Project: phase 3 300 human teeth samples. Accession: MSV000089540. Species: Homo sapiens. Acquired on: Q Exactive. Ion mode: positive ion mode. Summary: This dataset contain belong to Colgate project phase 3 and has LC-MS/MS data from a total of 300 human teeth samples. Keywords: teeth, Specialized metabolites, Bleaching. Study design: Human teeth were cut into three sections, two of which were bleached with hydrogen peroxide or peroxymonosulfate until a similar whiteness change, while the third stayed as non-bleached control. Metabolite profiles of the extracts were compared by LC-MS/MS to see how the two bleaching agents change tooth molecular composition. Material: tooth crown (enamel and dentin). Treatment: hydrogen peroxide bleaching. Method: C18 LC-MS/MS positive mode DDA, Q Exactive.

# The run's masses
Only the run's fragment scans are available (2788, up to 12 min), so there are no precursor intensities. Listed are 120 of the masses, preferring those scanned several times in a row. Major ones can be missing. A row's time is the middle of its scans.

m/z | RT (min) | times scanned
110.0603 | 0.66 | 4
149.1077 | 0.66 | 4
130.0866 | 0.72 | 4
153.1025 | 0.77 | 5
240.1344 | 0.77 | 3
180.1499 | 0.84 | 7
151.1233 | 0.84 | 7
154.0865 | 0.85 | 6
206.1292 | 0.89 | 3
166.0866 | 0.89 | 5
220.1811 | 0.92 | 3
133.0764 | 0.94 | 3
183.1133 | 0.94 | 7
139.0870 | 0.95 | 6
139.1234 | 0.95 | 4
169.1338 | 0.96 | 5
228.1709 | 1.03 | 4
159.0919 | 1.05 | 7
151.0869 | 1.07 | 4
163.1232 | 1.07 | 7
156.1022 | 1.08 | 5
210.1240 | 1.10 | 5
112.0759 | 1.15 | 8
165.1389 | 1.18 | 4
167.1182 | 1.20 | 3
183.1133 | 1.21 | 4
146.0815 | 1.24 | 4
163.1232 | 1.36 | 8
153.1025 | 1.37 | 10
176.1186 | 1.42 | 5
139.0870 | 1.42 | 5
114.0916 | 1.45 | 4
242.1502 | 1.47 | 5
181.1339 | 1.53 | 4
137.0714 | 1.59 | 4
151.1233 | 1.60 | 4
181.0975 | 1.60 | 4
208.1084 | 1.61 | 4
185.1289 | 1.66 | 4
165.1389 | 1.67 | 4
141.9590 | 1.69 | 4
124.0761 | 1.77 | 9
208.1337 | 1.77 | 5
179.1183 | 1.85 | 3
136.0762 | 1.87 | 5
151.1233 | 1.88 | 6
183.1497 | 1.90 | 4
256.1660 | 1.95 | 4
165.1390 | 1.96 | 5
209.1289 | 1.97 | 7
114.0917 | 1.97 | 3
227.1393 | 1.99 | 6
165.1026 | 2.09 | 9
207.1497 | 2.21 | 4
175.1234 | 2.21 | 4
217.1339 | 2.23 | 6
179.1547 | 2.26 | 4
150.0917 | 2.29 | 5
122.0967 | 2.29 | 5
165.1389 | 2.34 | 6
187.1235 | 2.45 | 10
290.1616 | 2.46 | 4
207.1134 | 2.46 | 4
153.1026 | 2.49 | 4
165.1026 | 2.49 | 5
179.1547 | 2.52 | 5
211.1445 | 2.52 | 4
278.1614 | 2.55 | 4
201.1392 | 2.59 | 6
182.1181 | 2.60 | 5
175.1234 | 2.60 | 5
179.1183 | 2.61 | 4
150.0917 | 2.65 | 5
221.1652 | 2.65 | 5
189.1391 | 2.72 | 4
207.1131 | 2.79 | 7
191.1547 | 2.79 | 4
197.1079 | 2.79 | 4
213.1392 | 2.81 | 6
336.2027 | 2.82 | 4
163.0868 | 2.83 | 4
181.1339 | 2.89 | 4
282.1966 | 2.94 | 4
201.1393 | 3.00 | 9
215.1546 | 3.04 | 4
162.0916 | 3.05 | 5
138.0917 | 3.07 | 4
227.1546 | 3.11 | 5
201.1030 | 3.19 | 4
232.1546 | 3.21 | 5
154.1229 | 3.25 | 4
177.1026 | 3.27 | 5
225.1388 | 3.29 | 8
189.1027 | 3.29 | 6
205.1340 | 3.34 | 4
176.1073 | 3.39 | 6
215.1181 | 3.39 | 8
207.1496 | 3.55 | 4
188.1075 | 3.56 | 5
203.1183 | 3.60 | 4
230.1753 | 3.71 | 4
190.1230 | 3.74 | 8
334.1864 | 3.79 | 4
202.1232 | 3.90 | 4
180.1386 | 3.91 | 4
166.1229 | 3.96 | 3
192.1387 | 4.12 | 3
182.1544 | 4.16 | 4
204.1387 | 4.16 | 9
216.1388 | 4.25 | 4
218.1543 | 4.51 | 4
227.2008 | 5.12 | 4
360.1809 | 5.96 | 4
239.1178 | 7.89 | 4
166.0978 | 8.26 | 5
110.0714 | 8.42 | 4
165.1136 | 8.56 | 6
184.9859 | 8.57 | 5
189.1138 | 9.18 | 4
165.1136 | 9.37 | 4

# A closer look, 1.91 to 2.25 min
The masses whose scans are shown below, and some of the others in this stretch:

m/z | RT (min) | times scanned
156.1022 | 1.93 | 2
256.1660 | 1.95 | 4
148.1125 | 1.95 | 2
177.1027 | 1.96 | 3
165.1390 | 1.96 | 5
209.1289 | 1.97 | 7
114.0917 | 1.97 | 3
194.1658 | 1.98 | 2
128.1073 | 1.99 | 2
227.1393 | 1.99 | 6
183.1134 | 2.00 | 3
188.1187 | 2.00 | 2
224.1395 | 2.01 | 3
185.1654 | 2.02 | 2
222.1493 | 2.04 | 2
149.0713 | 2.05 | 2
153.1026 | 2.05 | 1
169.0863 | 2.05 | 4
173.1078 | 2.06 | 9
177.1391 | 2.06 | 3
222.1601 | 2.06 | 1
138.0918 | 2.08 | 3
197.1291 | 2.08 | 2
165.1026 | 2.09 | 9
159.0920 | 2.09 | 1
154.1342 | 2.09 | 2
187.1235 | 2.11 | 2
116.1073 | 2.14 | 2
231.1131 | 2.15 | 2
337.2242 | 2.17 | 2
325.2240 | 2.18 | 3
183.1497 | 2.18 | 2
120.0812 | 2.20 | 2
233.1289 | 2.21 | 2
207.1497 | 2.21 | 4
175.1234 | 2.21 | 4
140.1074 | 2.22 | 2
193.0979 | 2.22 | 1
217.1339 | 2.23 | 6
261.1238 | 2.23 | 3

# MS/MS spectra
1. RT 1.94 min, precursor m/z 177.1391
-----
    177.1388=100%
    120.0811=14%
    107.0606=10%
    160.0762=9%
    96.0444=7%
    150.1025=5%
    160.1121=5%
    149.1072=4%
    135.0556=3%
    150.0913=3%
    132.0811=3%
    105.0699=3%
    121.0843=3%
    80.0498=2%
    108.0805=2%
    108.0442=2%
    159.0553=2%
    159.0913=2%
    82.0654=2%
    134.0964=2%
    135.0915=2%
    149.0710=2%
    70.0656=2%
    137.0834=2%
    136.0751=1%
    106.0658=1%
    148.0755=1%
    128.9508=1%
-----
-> Composition C11H17N2+; not identified further. Estimated probability 0.91.
Peak formulas, by exact mass:
177.1388: C11H17N2+ precursor
160.1121: C11H14N+ loss of NH3
149.1072: C9H13N2+ loss of C2H4
135.0915: C8H11N2+ loss of C3H6
134.0964: C9H12N+ loss of C2H5N
132.0811: C9H10N+ loss of C2H7N
120.0811: C8H10N+ loss of C3H7N
108.0805: C7H10N+ loss of C4H7N
107.0606: C6H7N2+ loss of C5H10
106.0658: C7H8N+ loss of C4H9N
105.0699: C8H9+ loss of C3H8N2
82.0654: C5H8N+ loss of C6H9N
80.0498: C5H6N+ loss of C6H11N
70.0656: C4H8N+

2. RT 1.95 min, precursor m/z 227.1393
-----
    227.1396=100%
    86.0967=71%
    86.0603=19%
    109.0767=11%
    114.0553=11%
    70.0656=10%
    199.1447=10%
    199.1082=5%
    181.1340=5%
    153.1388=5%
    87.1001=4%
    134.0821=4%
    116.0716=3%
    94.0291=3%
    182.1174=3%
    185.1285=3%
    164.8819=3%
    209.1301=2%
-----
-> Likely formula C11H18N2O3 ([M+H]+, ion C11H19N2O3+). Estimated probability 0.93.
Structure candidates for C11H18N2O3 [M+H]+, most likely first:
CCC(C)C1NC(=O)C2C(O)CCN2C1=O, p=6%
CCC(C)C1NC(=O)C2CC(O)CN2C1=O, p=5%
cyclo(L-Leu-L-4-Hyp), CC(C)CC1NC(=O)C2CC(O)CN2C1=O, p=5%
CC(C)CC1NC(=O)C2C(O)CCN2C1=O, p=4%
CCC(C)C1NC(=O)C2CCC(O)N2C1=O, p=3%
not listed, p=77%
Peak formulas, by exact mass:
227.1396: C11H19N2O3+ precursor
199.1447: C10H19N2O2+ loss of CO
199.1082: C9H15N2O3+ loss of C2H4
181.1340: C10H17N2O+ loss of CH2O2
153.1388: C9H17N2+ loss of C2H2O3
134.0821: C5H12NO3+ loss of C6H7N
116.0716: C5H10NO2+
114.0553: C5H8NO2+
109.0767: C6H9N2+
94.0291: C5H4NO+
86.0967: C5H12N+
86.0603: C4H8NO+
70.0656: C4H8N+

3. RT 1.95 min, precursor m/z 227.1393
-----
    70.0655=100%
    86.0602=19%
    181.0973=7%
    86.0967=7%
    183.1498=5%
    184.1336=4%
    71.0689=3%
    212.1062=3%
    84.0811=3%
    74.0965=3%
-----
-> Likely formula C11H18N2O3 ([M+H]+, ion C11H19N2O3+). Estimated probability 0.92. Likely class: Carboxylic acids and derivatives.
Peak formulas, by exact mass:
183.1498: C10H19N2O+ loss of CO2
181.0973: C9H13N2O2+ loss of C2H6O
86.0967: C5H12N+
86.0602: C4H8NO+
70.0655: C4H8N+

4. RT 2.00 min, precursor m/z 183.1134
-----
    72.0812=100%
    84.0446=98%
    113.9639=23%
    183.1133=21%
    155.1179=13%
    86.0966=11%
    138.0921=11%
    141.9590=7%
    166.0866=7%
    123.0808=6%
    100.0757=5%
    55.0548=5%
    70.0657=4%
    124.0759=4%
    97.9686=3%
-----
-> Composition C9H15N2O2+; not identified further. Estimated probability 0.97.
Peak formulas, by exact mass:
183.1133: C9H15N2O2+ precursor
166.0866: C9H12NO2+ loss of NH3
155.1179: C8H15N2O+ loss of CO
138.0921: C8H12NO+ loss of CH3NO
123.0808: C8H11O+ loss of CH4N2O
100.0757: C5H10NO+ loss of C4H5NO
86.0966: C5H12N+ loss of C4H3NO2
84.0446: C4H6NO+ loss of C5H9NO
72.0812: C4H10N+
55.0548: C4H7+

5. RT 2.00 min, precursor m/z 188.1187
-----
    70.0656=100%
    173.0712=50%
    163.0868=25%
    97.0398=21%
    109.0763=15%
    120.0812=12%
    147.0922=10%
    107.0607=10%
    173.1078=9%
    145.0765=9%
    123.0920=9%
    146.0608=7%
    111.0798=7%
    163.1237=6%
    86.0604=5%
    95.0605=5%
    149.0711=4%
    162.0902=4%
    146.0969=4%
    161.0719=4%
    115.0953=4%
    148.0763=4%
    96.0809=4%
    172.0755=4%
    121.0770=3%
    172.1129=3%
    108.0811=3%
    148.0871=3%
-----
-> Best ion formula, uncertain: C11H14N3+. Estimated probability 0.56.
Peak formulas, by exact mass:
147.0922: C9H11N2+ loss of C2H3N
145.0765: C9H9N2+ loss of C2H5N
123.0920: C7H11N2+ loss of C4H3N
120.0812: C8H10N+ loss of C3H4N2
109.0763: C6H9N2+ loss of C5H5N
107.0607: C6H7N2+ loss of C5H7N
95.0605: C5H7N2+ loss of C6H7N
70.0656: C4H8N+

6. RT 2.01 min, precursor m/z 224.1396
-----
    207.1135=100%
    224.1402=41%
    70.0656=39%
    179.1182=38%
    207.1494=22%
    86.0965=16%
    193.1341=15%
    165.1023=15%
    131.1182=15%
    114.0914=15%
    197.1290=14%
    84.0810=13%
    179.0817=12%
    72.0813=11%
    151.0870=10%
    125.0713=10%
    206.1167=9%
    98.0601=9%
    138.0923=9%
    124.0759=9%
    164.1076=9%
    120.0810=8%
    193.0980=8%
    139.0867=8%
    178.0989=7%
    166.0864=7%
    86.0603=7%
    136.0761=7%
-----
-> Best ion formula, uncertain: C11H18N3O2+. Estimated probability 0.58.
Peak formulas, by exact mass:
224.1402: C11H18N3O2+ precursor
207.1135: C11H15N2O2+ loss of NH3
197.1290: C10H17N2O2+ loss of HCN
193.0980: C10H13N2O2+ loss of CH5N
179.1182: C10H15N2O+ loss of CH3NO
179.0817: C9H11N2O2+ loss of C2H7N
166.0864: C9H12NO2+ loss of C2H6N2
165.1023: C9H13N2O+ loss of C2H5NO
164.1076: C10H14NO+ loss of CH4N2O
151.0870: C8H11N2O+ loss of C3H7NO
139.0867: C7H11N2O+ loss of C4H7NO
138.0923: C8H12NO+ loss of C3H6N2O
136.0761: C8H10NO+ loss of C3H8N2O
131.1182: C6H15N2O+ loss of C5H3NO
125.0713: C6H9N2O+ loss of C5H9NO
124.0759: C7H10NO+
120.0810: C8H10N+
114.0914: C6H12NO+
98.0601: C5H8NO+
86.0965: C5H12N+
86.0603: C4H8NO+
84.0810: C5H10N+
72.0813: C4H10N+
70.0656: C4H8N+

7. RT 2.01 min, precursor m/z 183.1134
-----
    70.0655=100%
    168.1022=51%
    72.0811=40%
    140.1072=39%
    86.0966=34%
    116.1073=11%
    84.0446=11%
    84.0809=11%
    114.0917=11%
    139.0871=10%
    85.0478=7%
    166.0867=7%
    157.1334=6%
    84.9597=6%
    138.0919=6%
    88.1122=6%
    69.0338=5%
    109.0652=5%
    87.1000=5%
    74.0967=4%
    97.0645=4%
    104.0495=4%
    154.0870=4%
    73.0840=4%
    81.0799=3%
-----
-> Likely formula C9H14N2O2 ([M+H]+, ion C9H15N2O2+). Estimated probability 0.72.
Peak formulas, by exact mass:
166.0867: C9H12NO2+ loss of NH3
140.1072: C8H14NO+ loss of HNCO
139.0871: C7H11N2O+ loss of C2H4O
138.0919: C8H12NO+ loss of CH3NO
116.1073: C6H14NO+ loss of C3HNO
114.0917: C6H12NO+ loss of C3H3NO
109.0652: C7H9O+ loss of C2H6N2O
86.0966: C5H12N+ loss of C4H3NO2
84.0809: C5H10N+ loss of C4H5NO2
84.0446: C4H6NO+ loss of C5H9NO
74.0967: C4H12N+
72.0811: C4H10N+
70.0655: C4H8N+
69.0338: C4H5O+

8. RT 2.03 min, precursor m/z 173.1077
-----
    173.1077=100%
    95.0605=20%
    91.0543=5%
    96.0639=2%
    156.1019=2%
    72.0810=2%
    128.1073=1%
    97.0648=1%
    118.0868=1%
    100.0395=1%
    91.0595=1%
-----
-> Composition C11H13N2+; not identified further. Estimated probability 0.99.
Peak formulas, by exact mass:
173.1077: C11H13N2+ precursor
95.0605: C5H7N2+ loss of C6H6
91.0543: C7H7+ loss of C4H6N2

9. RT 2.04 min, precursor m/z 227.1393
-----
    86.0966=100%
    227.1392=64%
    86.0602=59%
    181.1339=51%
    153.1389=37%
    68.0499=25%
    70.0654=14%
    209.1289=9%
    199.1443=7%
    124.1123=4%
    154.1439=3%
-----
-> Likely formula C11H18N2O3 ([M+H]+, ion C11H19N2O3+). Estimated probability 0.96.
Structure candidates for C11H18N2O3 [M+H]+, most likely first:
CC(C)CC1NC(=O)C2C(O)CCN2C1=O, p=27%
cyclo(L-Leu-L-4-Hyp), CC(C)CC1NC(=O)C2CC(O)CN2C1=O, p=12%
cyclo(2-Hydroxy-Pro-Leu), CC(C)CC1NC(=O)C2(O)CCCN2C1=O, p=9%
CCC(C)C1NC(=O)C2C(O)CCN2C1=O, p=6%
CC(C)CC1N=C(O)C2CCC(O)N2C1=O, p=6%
not listed, p=40%
Peak formulas, by exact mass:
227.1392: C11H19N2O3+ precursor
209.1289: C11H17N2O2+ loss of H2O
199.1443: C10H19N2O2+ loss of CO
181.1339: C10H17N2O+ loss of CH2O2
153.1389: C9H17N2+ loss of C2H2O3
86.0966: C5H12N+
86.0602: C4H8NO+
70.0654: C4H8N+
68.0499: C4H6N+

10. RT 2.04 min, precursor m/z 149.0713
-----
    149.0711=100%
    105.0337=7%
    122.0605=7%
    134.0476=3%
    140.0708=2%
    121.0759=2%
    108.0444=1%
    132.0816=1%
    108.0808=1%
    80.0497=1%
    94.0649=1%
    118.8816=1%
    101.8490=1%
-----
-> Composition C8H9N2O+; not identified further. Estimated probability 1.00.
Peak formulas, by exact mass:
149.0711: C8H9N2O+ precursor
134.0476: C7H6N2O+•
122.0605: C7H8NO+ loss of HCN
121.0759: C7H9N2+ loss of CO
108.0444: C6H6NO+ loss of C2H3N
105.0337: C7H5O+ loss of CH4N2
94.0649: C6H8N+ loss of C2HNO
80.0497: C5H6N+ loss of C3H3NO

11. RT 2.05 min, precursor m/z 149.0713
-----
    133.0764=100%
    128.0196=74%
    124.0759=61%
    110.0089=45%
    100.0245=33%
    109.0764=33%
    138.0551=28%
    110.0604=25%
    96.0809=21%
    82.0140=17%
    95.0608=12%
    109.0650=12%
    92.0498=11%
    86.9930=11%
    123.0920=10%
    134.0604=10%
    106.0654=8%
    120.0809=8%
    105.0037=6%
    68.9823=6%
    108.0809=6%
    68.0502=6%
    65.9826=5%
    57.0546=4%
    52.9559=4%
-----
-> Composition C8H9N2O+; not identified further. A better scan would help confirm this. Much of the strong signal is not assigned to this ion.

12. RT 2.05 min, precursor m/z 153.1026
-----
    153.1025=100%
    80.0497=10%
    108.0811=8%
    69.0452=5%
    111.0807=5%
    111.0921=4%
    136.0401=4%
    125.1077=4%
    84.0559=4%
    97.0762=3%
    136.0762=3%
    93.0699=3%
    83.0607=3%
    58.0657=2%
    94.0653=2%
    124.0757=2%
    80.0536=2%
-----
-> Composition C8H13N2O+; not identified further. Estimated probability 0.98.
Peak formulas, by exact mass:
153.1025: C8H13N2O+ precursor
136.0762: C8H10NO+ loss of NH3
125.1077: C7H13N2+ loss of CO
124.0757: C7H10NO+ loss of CH3N
111.0921: C6H11N2+ loss of C2H2O
111.0807: C7H11O+ loss of CH2N2
108.0811: C7H10N+ loss of CH3NO
97.0762: C5H9N2+ loss of C3H4O
94.0653: C6H8N+ loss of C2H5NO
93.0699: C7H9+ loss of CH4N2O
83.0607: C4H7N2+ loss of C4H6O
80.0497: C5H6N+ loss of C3H7NO
69.0452: C3H5N2+ loss of C5H8O
58.0657: C3H8N+ loss of C5H5NO

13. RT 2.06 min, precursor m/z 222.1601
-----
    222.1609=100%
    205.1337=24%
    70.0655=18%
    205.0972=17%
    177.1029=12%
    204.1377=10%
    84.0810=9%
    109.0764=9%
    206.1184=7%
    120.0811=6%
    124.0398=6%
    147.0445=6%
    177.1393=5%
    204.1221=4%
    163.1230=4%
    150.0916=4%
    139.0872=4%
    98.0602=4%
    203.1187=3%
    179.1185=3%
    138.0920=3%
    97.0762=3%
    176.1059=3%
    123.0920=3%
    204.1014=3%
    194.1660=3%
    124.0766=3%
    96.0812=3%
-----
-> Composition C12H20N3O+; not identified further. Estimated probability 0.91.
Peak formulas, by exact mass:
222.1609: C12H20N3O+ precursor
205.1337: C12H17N2O+ loss of NH3
194.1660: C11H20N3+ loss of CO
179.1185: C10H15N2O+ loss of C2H5N
177.1393: C11H17N2+ loss of CH3NO
177.1029: C10H13N2O+ loss of C2H7N
163.1230: C10H15N2+ loss of C2H5NO
150.0916: C9H12NO+ loss of C3H8N2
139.0872: C7H11N2O+ loss of C5H9N
138.0920: C8H12NO+ loss of C4H8N2
124.0766: C7H10NO+ loss of C5H10N2
123.0920: C7H11N2+ loss of C5H9NO
120.0811: C8H10N+
109.0764: C6H9N2+
98.0602: C5H8NO+
97.0762: C5H9N2+
96.0812: C6H10N+
84.0810: C5H10N+
70.0655: C4H8N+

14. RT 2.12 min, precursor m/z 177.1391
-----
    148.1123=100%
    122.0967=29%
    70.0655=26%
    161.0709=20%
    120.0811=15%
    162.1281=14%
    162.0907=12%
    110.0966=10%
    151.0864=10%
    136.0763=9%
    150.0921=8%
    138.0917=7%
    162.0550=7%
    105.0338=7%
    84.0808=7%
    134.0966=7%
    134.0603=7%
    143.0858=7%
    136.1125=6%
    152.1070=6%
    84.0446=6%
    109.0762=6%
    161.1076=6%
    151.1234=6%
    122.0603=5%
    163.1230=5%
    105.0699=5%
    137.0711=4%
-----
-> Best ion formula, uncertain: C11H17N2+. Estimated probability 0.75.
Peak formulas, by exact mass:
163.1230: C10H15N2+ loss of CH2
161.1076: C10H13N2+ loss of CH4
151.1234: C9H15N2+ loss of C2H2
148.1123: C10H14N+ loss of CH3N
136.1125: C9H14N+ loss of C2H3N
134.0966: C9H12N+ loss of C2H5N
122.0967: C8H12N+ loss of C3H5N
120.0811: C8H10N+ loss of C3H7N
110.0966: C7H12N+ loss of C4H5N
109.0762: C6H9N2+ loss of C5H8
105.0699: C8H9+ loss of C3H8N2
84.0808: C5H10N+ loss of C6H7N
70.0655: C4H8N+

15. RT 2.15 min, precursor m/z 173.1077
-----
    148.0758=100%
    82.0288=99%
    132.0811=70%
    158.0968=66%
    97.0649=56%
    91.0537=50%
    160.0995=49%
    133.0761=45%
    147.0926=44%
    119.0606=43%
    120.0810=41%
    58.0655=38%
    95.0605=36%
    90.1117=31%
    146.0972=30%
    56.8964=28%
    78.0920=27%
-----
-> Best ion formula, uncertain: C11H13N2+. A better scan would help confirm this. Estimated probability 0.70.
Peak formulas, by exact mass:
160.0995: C10H12N2+•
147.0926: C9H11N2+ loss of C2H2
146.0972: C10H12N+ loss of HCN
133.0761: C8H9N2+ loss of C3H4
132.0811: C9H10N+ loss of C2H3N
120.0810: C8H10N+ loss of C3H3N
119.0606: C7H7N2+ loss of C4H6
95.0605: C5H7N2+ loss of C6H6
91.0537: C7H7+ loss of C4H6N2
58.0655: C3H8N+

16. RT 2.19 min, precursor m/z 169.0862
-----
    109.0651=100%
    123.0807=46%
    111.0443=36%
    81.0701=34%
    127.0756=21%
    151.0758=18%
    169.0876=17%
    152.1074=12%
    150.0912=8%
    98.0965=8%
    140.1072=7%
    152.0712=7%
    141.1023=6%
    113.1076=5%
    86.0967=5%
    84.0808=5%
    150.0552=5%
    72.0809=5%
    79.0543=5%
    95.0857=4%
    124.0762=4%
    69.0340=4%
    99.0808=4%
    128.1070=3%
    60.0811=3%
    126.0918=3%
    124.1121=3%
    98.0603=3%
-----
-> Likely formula C9H12O3 ([M+H]+, ion C9H13O3+). Estimated probability 0.93.
Structure candidates for C9H12O3 [M+H]+, most likely first:
3-methyl-2-(3-oxobutyl)-2H-furan-5-one, CC(=O)CCC1OC(=O)C=C1C, p=22%
3,5-dimethyl-5-(2-oxopropyl)furan-2-one, CC(=O)CC1(C)C=C(C)C(=O)O1, p=10%
CC(=O)CCC1=C(C)COC1=O (in silico), p=5%
not listed, p=63%
Peak formulas, by exact mass:
169.0876: C9H13O3+ precursor
151.0758: C9H11O2+ loss of H2O
127.0756: C7H11O2+ loss of C2H2O
123.0807: C8H11O+ loss of CH2O2
111.0443: C6H7O2+ loss of C3H6O
109.0651: C7H9O+ loss of C2H4O2
99.0808: C6H11O+ loss of C3H2O2
95.0857: C7H11+ loss of C2H2O3
81.0701: C6H9+ loss of C3H4O3
79.0543: C6H7+ loss of C3H6O3
69.0340: C4H5O+

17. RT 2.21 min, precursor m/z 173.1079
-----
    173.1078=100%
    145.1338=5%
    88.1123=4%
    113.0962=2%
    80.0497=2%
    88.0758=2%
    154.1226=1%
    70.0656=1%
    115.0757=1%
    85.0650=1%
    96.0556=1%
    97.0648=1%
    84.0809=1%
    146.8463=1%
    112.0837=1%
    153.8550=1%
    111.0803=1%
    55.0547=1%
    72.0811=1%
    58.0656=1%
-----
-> Best ion formula, uncertain: C11H13N2+. A better scan would help confirm this.

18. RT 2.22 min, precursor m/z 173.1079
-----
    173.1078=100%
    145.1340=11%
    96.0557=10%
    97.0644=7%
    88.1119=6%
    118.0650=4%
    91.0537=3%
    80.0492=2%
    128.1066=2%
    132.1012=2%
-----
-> Best ion formula, uncertain: C11H13N2+. A better scan would help confirm this.

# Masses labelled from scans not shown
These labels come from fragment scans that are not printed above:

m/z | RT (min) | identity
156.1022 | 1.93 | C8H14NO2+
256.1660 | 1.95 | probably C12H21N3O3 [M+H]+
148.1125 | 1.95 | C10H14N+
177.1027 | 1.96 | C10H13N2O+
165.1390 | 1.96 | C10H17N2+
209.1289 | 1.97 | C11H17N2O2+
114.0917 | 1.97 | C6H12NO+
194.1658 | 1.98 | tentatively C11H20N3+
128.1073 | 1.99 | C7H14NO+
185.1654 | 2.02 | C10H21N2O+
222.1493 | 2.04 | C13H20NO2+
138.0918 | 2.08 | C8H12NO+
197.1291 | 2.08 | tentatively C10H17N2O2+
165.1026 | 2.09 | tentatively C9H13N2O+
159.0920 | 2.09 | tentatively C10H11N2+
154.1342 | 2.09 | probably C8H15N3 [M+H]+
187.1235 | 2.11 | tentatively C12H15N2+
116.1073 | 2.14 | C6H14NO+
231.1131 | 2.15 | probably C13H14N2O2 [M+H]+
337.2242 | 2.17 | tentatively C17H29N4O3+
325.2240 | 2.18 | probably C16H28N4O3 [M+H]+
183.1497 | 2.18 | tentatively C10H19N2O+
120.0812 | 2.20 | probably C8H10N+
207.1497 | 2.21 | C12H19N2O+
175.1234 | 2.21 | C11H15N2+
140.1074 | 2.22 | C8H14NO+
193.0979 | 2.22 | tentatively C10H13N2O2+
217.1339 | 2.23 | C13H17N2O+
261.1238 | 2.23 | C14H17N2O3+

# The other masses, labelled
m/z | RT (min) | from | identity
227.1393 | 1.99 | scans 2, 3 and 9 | probably C11H18N2O3 [M+H]+
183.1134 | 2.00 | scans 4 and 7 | probably C9H14N2O2 [M+H]+
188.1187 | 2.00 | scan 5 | tentatively C11H14N3+
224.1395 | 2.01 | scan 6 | tentatively C11H18N3O2+
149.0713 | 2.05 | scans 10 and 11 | C8H9N2O+
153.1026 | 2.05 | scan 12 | C8H13N2O+
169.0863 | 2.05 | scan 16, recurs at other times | probably C9H12O3 [M+H]+ (perhaps background, or a peak's tail)
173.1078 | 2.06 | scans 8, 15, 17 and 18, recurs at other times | C11H13N2+ (perhaps background, or a peak's tail)
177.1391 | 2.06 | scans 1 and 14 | C11H17N2+
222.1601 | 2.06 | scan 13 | C12H20N3O+
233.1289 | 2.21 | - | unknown